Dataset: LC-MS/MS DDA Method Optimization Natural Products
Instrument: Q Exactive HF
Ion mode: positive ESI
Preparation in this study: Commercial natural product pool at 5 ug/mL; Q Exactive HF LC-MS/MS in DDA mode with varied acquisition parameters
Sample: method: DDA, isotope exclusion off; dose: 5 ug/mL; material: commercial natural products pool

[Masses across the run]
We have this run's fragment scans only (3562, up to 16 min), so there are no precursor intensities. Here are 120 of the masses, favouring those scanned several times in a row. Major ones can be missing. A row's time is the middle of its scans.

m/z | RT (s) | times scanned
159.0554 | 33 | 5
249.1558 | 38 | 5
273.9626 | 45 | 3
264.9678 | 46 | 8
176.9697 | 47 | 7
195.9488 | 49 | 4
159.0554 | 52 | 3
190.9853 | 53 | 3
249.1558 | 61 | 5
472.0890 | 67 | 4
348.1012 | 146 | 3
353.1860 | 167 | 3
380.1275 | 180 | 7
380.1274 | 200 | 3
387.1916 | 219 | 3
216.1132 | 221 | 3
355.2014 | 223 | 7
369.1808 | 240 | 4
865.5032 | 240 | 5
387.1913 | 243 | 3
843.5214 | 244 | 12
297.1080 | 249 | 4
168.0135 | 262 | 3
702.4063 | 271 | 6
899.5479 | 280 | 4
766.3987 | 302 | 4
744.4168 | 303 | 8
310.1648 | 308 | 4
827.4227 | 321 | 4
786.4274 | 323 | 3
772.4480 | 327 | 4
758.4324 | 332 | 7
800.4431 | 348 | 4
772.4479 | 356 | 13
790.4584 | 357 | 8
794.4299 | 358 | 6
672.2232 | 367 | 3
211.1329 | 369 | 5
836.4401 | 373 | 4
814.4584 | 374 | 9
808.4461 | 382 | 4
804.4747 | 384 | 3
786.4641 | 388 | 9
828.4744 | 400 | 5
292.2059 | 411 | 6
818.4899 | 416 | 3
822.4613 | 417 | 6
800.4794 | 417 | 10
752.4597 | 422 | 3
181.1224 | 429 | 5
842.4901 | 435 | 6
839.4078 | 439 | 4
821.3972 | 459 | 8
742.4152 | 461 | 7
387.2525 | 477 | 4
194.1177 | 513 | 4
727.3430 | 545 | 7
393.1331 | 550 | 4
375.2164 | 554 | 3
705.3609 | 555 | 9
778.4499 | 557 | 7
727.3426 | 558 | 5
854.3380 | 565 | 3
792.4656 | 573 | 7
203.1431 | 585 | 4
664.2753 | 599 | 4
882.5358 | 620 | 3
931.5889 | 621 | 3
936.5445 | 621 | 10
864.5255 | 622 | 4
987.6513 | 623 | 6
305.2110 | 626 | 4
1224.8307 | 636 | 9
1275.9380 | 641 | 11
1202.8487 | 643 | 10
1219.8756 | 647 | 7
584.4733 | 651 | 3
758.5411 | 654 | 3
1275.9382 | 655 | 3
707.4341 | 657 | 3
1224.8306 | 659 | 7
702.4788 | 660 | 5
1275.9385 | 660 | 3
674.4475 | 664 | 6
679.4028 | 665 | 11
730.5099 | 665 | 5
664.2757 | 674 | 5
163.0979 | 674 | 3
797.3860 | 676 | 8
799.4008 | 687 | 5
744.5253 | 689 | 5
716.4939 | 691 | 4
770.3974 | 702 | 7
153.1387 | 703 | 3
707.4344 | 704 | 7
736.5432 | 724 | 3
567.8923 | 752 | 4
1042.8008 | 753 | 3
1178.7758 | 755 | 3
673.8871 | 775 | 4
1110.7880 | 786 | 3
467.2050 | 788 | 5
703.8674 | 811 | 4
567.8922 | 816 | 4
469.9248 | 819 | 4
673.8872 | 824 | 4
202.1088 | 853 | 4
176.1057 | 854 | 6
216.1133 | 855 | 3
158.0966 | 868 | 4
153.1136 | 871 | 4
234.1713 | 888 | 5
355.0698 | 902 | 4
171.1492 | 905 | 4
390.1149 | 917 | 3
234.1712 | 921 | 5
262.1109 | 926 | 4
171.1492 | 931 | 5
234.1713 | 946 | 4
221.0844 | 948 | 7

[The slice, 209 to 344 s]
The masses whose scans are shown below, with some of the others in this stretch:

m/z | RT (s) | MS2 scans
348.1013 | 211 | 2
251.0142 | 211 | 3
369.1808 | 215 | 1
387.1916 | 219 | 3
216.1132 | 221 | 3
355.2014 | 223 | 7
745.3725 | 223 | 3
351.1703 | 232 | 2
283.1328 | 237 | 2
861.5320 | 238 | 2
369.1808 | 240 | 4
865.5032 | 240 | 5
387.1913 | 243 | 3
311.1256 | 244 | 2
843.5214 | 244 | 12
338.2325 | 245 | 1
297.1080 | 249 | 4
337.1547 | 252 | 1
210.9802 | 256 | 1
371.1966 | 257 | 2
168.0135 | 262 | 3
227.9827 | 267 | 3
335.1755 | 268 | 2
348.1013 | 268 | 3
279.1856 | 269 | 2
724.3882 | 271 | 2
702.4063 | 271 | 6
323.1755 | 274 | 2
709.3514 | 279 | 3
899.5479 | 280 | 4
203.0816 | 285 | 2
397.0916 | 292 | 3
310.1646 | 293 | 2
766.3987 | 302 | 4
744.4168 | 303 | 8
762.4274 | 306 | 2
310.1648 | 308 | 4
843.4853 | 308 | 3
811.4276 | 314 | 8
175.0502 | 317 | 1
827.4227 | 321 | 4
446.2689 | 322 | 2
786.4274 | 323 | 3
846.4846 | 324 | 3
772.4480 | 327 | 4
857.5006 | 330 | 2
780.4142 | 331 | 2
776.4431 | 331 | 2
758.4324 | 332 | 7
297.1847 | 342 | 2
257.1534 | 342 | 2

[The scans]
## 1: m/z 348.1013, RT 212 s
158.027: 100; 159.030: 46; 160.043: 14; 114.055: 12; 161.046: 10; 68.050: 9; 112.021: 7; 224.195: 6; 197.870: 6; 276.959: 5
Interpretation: C16H18N3O4S+; most likely C16H17N3O4S as [M+H]+. No structure assigned. Confidence 0.99. Class: Lactams.
Candidates for C16H17N3O4S [M+H]+, with the chance of each:
- CC1CSC(C2NC(=O)C(c3ccccc3)NC2=O)N=C1C(=O)O: 12%
- not listed: 88%
Peaks:
- 160.043 C6H10NO2S+ loss of C10H8N2O2
- 158.027 C6H8NO2S+ loss of C10H10N2O2
- 114.055 C5H8NO2+
- 68.050 C4H6N+

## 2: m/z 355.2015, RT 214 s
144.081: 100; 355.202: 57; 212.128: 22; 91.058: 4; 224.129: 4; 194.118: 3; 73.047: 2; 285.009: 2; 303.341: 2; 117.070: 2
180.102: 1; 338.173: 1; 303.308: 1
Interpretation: C21H26N2O3, seen as [M+H]+. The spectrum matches Yohimbine, COC(=O)C1C(O)CCC2CN3CCc4c([nH]c5ccccc45)C3CC21 (MSI level 2). Isomers are not excluded. Compound class: Alkaloids and derivatives > Yohimbine alkaloids.
Peaks:
- 355.202 precursor
- 224.129 C12H18NO3+ loss of C9H9N
- 212.128 C11H18NO3+ loss of C10H9N
- 194.118 C11H16NO2+ loss of C10H11NO
- 180.102 C10H14NO2+ loss of C11H13NO
- 144.081 C10H10N+
- 117.070 C9H9+

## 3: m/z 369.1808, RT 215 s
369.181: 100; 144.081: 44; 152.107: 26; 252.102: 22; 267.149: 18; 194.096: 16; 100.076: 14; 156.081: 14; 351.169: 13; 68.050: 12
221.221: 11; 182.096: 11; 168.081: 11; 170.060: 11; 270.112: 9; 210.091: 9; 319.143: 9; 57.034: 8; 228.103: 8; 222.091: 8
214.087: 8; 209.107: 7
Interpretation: C21H25N2O4+; most likely C21H24N2O4 as [M+H]+. No structure assigned. Confidence 0.94.
Peaks:
- 369.181 precursor
- 270.112 C16H16NO3+ loss of C5H9NO
- 267.149 C17H19N2O+ loss of C4H6O3
- 252.102 C16H14NO2+ loss of C5H11NO2
- 222.091 C15H12NO+ loss of C6H13NO3
- 214.087 C13H12NO2+ loss of C8H13NO2
- 210.091 C14H12NO+ loss of C7H13NO3
- 209.107 C14H13N2+ loss of C7H12O4
- 194.096 C14H12N+ loss of C7H13NO4
- 182.096 C13H12N+ loss of C8H13NO4
- 170.060 C11H8NO+ loss of C10H17NO3
- 168.081 C12H10N+
- 156.081 C11H10N+
- 152.107 C9H14NO+
- 144.081 C10H10N+
- 100.076 C5H10NO+
- 68.050 C4H6N+
- 57.034 C3H5O+

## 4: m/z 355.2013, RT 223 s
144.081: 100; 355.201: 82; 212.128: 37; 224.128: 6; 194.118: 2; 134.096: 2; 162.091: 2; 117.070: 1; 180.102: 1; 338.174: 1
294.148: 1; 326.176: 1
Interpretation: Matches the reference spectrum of Yohimbine. Formula C21H26N2O3, ion [M+H]+, structure COC(=O)C1C(O)CCC2CN3CCc4c([nH]c5ccccc45)C3CC21. Belongs to Alkaloids and derivatives > Yohimbine alkaloids.
Peaks:
- 355.201 precursor
- 326.176 C20H24NO3+ loss of CH3N
- 224.128 C12H18NO3+ loss of C9H9N
- 212.128 C11H18NO3+ loss of C10H9N
- 194.118 C11H16NO2+ loss of C10H11NO
- 180.102 C10H14NO2+ loss of C11H13NO
- 162.091 C10H12NO+ loss of C11H15NO2
- 144.081 C10H10N+
- 134.096 C9H12N+
- 117.070 C9H9+

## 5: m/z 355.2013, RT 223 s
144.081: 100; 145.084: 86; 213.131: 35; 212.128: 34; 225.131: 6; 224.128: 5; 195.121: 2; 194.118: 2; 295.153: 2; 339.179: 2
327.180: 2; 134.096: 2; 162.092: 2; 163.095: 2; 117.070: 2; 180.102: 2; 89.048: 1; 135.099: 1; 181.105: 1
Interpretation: Putatively Yohimbine (C21H26N2O3, [M+H]+): COC(=O)C1C(O)CCC2CN3CCc4c([nH]c5ccccc45)C3CC21 The isomer Vincamine (CCC12CCCN3CCc4c(n(c5ccccc45)C(O)(C(=O)OC)C1)C32) fits about as well.
Peaks:
- 224.128 C12H18NO3+ loss of C9H9N
- 212.128 C11H18NO3+ loss of C10H9N
- 194.118 C11H16NO2+ loss of C10H11NO
- 180.102 C10H14NO2+ loss of C11H13NO
- 162.092 C10H12NO+ loss of C11H15NO2
- 144.081 C10H10N+
- 134.096 C9H12N+
- 117.070 C9H9+

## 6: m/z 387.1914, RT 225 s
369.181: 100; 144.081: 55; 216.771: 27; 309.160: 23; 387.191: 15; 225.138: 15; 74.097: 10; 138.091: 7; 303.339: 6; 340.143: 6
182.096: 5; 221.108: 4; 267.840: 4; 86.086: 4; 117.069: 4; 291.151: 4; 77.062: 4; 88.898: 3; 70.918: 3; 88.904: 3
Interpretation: C21H27N2O5+; most likely C21H26N2O5 as [M+H]+. No structure assigned. Confidence 0.95.
Peaks:
- 387.191 precursor
- 369.181 C21H25N2O4+ loss of H2O
- 309.160 C19H21N2O2+ loss of C2H6O3
- 225.138 C15H17N2+ loss of C6H10O5
- 221.108 C15H13N2+ loss of C6H14O5
- 182.096 C13H12N+
- 144.081 C10H10N+
- 138.091 C8H12NO+
- 74.097 C4H12N+

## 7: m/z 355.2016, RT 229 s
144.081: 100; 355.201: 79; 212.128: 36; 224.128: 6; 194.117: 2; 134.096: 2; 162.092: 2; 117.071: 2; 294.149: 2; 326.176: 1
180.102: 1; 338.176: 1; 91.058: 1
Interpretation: Neutral formula C21H26N2O3 ([M+H]+); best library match Yohimbine, SMILES COC(=O)C1C(O)CCC2CN3CCc4c([nH]c5ccccc45)C3CC21.
Peaks:
- 355.201 precursor
- 338.176 C21H24NO3+ loss of NH3
- 326.176 C20H24NO3+ loss of CH3N
- 294.149 C19H20NO2+ loss of C2H7NO
- 224.128 C12H18NO3+ loss of C9H9N
- 212.128 C11H18NO3+ loss of C10H9N
- 194.117 C11H16NO2+ loss of C10H11NO
- 180.102 C10H14NO2+ loss of C11H13NO
- 162.092 C10H12NO+ loss of C11H15NO2
- 144.081 C10H10N+
- 134.096 C9H12N+
- 117.071 C9H9+

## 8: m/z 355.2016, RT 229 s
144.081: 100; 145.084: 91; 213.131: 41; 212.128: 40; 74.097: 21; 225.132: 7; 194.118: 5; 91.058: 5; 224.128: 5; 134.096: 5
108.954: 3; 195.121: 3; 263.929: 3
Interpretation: Composition C21H27N2O3+; not identified further. Confidence 1.00. Class: Yohimbine alkaloids.
Peaks:
- 224.128 C12H18NO3+ loss of C9H9N
- 212.128 C11H18NO3+ loss of C10H9N
- 194.118 C11H16NO2+ loss of C10H11NO
- 144.081 C10H10N+
- 134.096 C9H12N+
- 74.097 C4H12N+

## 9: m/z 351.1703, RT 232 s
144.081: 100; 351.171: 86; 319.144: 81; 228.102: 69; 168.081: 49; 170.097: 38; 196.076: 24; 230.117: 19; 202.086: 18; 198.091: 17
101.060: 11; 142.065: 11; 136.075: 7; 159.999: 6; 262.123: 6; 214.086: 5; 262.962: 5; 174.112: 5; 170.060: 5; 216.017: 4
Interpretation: C21H23N2O3+; most likely C21H22N2O3 as [M+H]+. No structure assigned. Confidence 0.81.
Candidates for C21H22N2O3 [M+H]+, with the chance of each:
- CCC12C=CC(=O)N3CCC4(C(=C(C(=O)OC)C1)Nc1ccccc14)C32: 16%
- COC(=O)C1=C2Nc3ccccc3C23CCN2CC(=O)C=C(C)C(C1)C23: 5%
- not listed: 79%
Peaks:
- 351.171 precursor
- 319.144 C20H19N2O2+ loss of CH4O
- 262.123 C18H16NO+ loss of C3H7NO2
- 230.117 C14H16NO2+ loss of C7H7NO
- 228.102 C14H14NO2+ loss of C7H9NO
- 214.086 C13H12NO2+ loss of C8H11NO
- 202.086 C12H12NO2+ loss of C9H11NO
- 198.091 C13H12NO+ loss of C8H11NO2
- 196.076 C13H10NO+ loss of C8H13NO2
- 174.112 C8H16NO3+ loss of C13H7N
- 170.097 C12H12N+ loss of C9H11NO3
- 170.060 C11H8NO+ loss of C10H15NO2
- 168.081 C12H10N+ loss of C9H13NO3
- 144.081 C10H10N+
- 142.065 C10H8N+
- 136.075 C8H10NO+
- 101.060 C5H9O2+

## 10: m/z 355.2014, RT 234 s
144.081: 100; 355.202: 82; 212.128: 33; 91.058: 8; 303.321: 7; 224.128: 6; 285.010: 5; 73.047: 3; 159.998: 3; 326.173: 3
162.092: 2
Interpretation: Composition C21H27N2O3+; not identified further. Confidence 1.00. Class: Corynanthean-type alkaloids.
Peaks:
- 355.202 precursor
- 224.128 C12H18NO3+ loss of C9H9N
- 212.128 C11H18NO3+ loss of C10H9N
- 144.081 C10H10N+

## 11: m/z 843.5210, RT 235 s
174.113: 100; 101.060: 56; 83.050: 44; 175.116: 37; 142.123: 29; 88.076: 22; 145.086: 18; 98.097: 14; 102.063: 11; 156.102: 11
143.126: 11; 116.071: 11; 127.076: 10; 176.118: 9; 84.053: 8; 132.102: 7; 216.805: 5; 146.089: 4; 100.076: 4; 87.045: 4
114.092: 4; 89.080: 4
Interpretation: [M+H]+, C43H74N2O14, COC1C(O)CC(=O)OC(C)CC=CC=CC(OC2CCC(N(C)C)C(C)O2)C(C)CC(CC=O)C1OC1OC(C)C(OC2CC(C)(O)C(O)C(C)O2)C(N(C)C)C1O, Spiramycin [level 2] No standard was run, so an isomer is possible. (Organic oxygen compounds > Organooxygen compounds).
Peaks:
- 174.113 C8H16NO3+
- 156.102 C8H14NO2+
- 145.086 C7H13O3+ (*C1CC(C)(O)C(O)C(C)O1)
- 142.123 C8H16NO+ (*C1CCC(N(C)C)C(C)O1)
- 132.102 C6H14NO2+
- 127.076 C7H11O2+
- 116.071 C5H10NO2+
- 114.092 C6H12NO+
- 101.060 C5H9O2+
- 100.076 C5H10NO+
- 98.097 C6H12N+
- 88.076 C4H10NO+
- 87.045 C4H7O2+
- 83.050 C5H7O+

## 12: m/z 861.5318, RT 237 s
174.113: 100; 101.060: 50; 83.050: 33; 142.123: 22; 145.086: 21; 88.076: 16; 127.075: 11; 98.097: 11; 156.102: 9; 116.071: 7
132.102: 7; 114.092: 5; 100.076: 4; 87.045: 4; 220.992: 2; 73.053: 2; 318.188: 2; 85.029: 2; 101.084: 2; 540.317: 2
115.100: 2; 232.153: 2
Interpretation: Composition C43H77N2O15+; not identified further. Confidence 1.00.
Peaks:
- 174.113 C8H16NO3+
- 156.102 C8H14NO2+
- 145.086 C7H13O3+
- 142.123 C8H16NO+
- 132.102 C6H14NO2+
- 127.075 C7H11O2+
- 116.071 C5H10NO2+
- 114.092 C6H12NO+
- 101.060 C5H9O2+
- 98.097 C6H12N+
- 88.076 C4H10NO+
- 83.050 C5H7O+

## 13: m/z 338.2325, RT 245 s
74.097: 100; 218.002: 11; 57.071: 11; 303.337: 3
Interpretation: Composition C19H32NO4+; not identified further. Confidence 0.92.
Peaks:
- 74.097 C4H12N+
- 57.071 C4H9+

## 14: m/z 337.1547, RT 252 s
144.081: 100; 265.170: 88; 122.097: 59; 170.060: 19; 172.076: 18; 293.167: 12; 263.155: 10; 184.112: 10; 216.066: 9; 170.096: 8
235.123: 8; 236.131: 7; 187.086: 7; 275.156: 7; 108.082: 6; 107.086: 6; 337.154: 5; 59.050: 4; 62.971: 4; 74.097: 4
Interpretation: C20H21N2O3+; most likely C20H20N2O3 as [M+H]+. No structure assigned. Confidence 0.73.
Peaks:
- 337.154 precursor
- 265.170 C18H21N2+ loss of C2O3
- 263.155 C18H19N2+ loss of C2H2O3
- 235.123 C16H15N2+ loss of C4H6O3
- 216.066 C12H10NO3+ loss of C8H11N
- 187.086 C11H11N2O+ loss of C9H10O2
- 184.112 C13H14N+ loss of C7H7NO3
- 172.076 C11H10NO+ loss of C9H11NO2
- 170.096 C12H12N+ loss of C8H9NO3
- 170.060 C11H8NO+ loss of C9H13NO2
- 144.081 C10H10N+ loss of C10H11NO3
- 122.097 C8H12N+
- 108.082 C7H10N+
- 107.086 C8H11+
- 59.050 C3H7O+

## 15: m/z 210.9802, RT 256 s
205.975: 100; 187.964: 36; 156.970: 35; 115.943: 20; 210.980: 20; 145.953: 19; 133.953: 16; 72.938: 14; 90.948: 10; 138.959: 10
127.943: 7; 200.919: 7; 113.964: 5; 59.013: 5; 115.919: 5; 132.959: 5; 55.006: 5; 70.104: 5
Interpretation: Reads as inorganic or metal-containing ion. Confidence 0.80.

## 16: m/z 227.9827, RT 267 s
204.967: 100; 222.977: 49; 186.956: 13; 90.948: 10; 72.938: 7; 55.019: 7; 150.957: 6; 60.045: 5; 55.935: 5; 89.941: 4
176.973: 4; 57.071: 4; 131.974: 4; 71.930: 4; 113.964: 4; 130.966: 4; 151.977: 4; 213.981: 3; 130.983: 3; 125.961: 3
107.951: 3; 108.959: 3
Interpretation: Reads as inorganic or metal-containing ion. Confidence 0.80.

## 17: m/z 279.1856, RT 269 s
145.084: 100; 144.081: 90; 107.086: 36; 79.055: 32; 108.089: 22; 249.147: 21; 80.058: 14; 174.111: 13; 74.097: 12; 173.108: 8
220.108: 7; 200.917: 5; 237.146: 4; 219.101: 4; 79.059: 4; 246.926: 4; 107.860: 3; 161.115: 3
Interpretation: Composition C19H23N2+; not identified further. This scan alone may not settle the call. Confidence 0.97.
Peaks:
- 173.108 C11H13N2+ loss of C8H10
- 144.081 C10H10N+ loss of C9H13N
- 107.086 C8H11+ loss of C11H12N2
- 79.055 C6H7+
- 74.097 C4H12N+

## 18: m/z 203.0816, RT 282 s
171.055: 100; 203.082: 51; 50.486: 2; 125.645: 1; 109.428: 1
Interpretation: C11H11N2O2+; most likely C11H10N2O2 as [M+H]+. No structure assigned. This scan alone may not settle the call. Confidence 0.84.
Peaks:
- 203.082 precursor
- 171.055 C10H7N2O+ loss of CH4O

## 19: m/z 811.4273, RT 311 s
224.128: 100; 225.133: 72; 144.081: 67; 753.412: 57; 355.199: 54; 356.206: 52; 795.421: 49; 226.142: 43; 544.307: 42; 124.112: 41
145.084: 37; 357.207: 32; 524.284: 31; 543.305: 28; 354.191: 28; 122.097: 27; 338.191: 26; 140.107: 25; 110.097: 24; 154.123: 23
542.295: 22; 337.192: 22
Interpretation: vinblastine, CCC1(O)CC2CN(CCc3c([nH]c4ccccc34)C(C(=O)OC)(c3cc4c(cc3OC)N(C)C3C(O)(C(=O)OC)C(OC(C)=O)C5(CC)C=CCN6CCC43C65)C2)C1 or a close isomer (C46H58N4O9, [M+H]+). Confidence 0.98. Class: Vinca alkaloids.
Candidates for C46H58N4O9 [M+H]+, with the chance of each:
- vinblastine, CCC1(O)CC2CN(CCc3c([nH]c4ccccc34)C(C(=O)OC)(c3cc4c(cc3OC)N(C)C3C(O)(C(=O)OC)C(OC(C)=O)C5(CC)C=CCN6CCC43C65)C2)C1: 46%
- CCC1(O)CC2CN(CCc3c([nH]c4ccccc34)C(C(=O)OC)(c3cc4c(cc3OC)N(C)C3C(O)(C(=O)OC)C(C(=O)OC)C5(CC)C=CCN6CCC43C65)C2)C1: 13%
- CCC1(O)CC2CN(CCc3c([nH]c4ccccc34)C(C(=O)OC)(c3cc4c(cc3OC)N(C)C3C(O)(OC(C)=O)C(OC(C)=O)C5(CC)C=CCN6CCC43C65)C2)C1: 8%
- Vinrosidine, CCC1CN2CCc3c([nH]c4ccccc34)C(C(=O)OC)(c3cc4c(cc3OC)N(C)C3C(O)(C(=O)OC)C(OC(C)=O)C5(CC)C=CCN6CCC43C65)CC(C2)C1O: 4%
- not listed: 29%
Peaks:
- 753.412 C45H57N2O8+ loss of CH2N2O
- 544.307 C34H42NO5+
- 542.295 C25H42N4O9+•
- 355.199 C18H29NO6+•
- 354.191 C18H28NO6+
- 338.191 C25H24N+
- 337.192 C21H25N2O2+
- 226.142 C10H18N4O2+•
- 225.133 C9H21O6+
- 224.128 C12H18NO3+
- 154.123 C9H16NO+
- 144.081 C10H10N+
- 140.107 C8H14NO+
- 124.112 C8H14N+
- 122.097 C8H12N+
- 110.097 C7H12N+

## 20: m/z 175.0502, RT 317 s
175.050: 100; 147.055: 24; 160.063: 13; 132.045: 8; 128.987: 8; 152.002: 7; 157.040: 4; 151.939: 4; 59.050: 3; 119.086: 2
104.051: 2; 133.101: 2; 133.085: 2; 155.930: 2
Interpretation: Ion formula probably C9H7N2O2+. The call may need more than this one scan. Confidence 0.84.
Candidates for C9H6N2O2 [M+H]+, with the chance of each:
- Toluene diisocyanate, Cc1ccc(N=C=O)cc1N=C=O: 49%
- toluene 2,6-diisocyanate, Cc1c(N=C=O)cccc1N=C=O: 16%
- not listed: 35%
Peaks:
- 175.050 precursor
- 157.040 C9H5N2O+ loss of H2O
- 147.055 C8H7N2O+ loss of CO
- 132.045 C8H6NO+ loss of HNCO

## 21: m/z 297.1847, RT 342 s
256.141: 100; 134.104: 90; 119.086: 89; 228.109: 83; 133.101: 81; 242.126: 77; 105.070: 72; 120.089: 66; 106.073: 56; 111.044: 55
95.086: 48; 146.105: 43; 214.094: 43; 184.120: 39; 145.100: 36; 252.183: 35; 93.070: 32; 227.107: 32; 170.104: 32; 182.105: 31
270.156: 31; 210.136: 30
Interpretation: Composition C20H25O2+; not identified further. This scan alone may not settle the call. Much of the strong signal is not assigned to this ion.

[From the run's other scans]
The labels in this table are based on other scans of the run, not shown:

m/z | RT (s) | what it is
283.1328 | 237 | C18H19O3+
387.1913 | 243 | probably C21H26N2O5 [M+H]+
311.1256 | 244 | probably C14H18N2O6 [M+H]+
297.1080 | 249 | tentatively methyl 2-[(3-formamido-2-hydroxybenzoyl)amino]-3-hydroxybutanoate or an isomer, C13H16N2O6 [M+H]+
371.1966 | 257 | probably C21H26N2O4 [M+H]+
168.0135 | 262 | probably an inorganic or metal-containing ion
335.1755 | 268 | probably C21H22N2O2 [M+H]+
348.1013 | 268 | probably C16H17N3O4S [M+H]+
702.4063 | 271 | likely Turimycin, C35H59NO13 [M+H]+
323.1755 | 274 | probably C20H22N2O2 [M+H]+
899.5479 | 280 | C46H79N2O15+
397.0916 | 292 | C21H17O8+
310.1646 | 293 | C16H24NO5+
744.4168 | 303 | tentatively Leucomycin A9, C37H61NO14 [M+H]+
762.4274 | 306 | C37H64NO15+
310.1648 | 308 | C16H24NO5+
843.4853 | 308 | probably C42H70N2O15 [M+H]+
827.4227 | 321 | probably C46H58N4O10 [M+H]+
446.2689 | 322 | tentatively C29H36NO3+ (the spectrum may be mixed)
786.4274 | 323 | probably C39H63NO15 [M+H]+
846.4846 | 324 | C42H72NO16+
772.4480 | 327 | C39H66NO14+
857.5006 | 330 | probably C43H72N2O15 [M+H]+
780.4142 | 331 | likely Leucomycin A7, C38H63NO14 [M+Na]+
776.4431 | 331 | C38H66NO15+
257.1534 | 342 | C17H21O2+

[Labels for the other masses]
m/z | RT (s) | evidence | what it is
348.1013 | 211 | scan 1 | probably C16H17N3O4S [M+H]+
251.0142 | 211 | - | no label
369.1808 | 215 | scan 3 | probably C21H24N2O4 [M+H]+
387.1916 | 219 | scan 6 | probably C21H26N2O5 [M+H]+
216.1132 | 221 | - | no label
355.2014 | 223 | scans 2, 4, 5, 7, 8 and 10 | putatively Yohimbine, C21H26N2O3 [M+H]+
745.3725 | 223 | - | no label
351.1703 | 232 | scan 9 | probably C21H22N2O3 [M+H]+
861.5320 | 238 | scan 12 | C43H77N2O15+
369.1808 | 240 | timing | probably [M+H-H2O]+ of the molecule that gives 387.1913 (C21H26N2O5)
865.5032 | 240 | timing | probably [M+Na]+ of the molecule that gives 843.5214 (putatively Spiramycin)
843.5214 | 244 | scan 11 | putatively Spiramycin, C43H74N2O14 [M+H]+
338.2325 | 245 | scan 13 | C19H32NO4+
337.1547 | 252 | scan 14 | probably C20H20N2O3 [M+H]+
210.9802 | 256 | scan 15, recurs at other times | probably an inorganic or metal-containing ion (perhaps background, or a peak's tail)
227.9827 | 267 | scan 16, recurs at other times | probably an inorganic or metal-containing ion (perhaps background, or a peak's tail)
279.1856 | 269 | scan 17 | probably C19H23N2+
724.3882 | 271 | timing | probably [M+Na]+ of the molecule that gives 702.4063 (likely Turimycin)
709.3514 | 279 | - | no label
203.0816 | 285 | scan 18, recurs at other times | probably C11H10N2O2 [M+H]+ (perhaps background, or a peak's tail)
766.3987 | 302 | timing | probably [M+Na]+ of the molecule that gives 744.4168 (tentatively Leucomycin A9)
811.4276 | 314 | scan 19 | vinblastine or an isomer, C46H58N4O9 [M+H]+
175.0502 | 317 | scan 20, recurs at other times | tentatively C9H7N2O2+ (perhaps background, or a peak's tail)
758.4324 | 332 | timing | probably [M+H]+ of the molecule that gives 780.4142 (likely Leucomycin A7)
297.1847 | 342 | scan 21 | probably C20H25O2+ (the spectrum may be mixed)

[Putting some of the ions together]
- At 243 s, 2 masses probably come from one molecule, C21H26N2O5: 387.1913 [M+H]+ and 369.1808 [M+H-H2O]+.
- At 244 s, 2 masses probably come from one molecule, putatively Spiramycin (C43H74N2O14): 843.5214 [M+H]+ and 865.5032 [M+Na]+.
- At 271 s, 2 masses probably come from one molecule, likely Turimycin (C35H59NO13): 702.4063 [M+H]+ and 724.3882 [M+Na]+.
- At 303 s, 2 masses probably come from one molecule, tentatively Leucomycin A9 (C37H61NO14): 744.4168 [M+H]+ and 766.3987 [M+Na]+.
- At 331 s, 2 masses probably come from one molecule, likely Leucomycin A7 (C38H63NO14): 780.4142 [M+Na]+ and 758.4324 [M+H]+.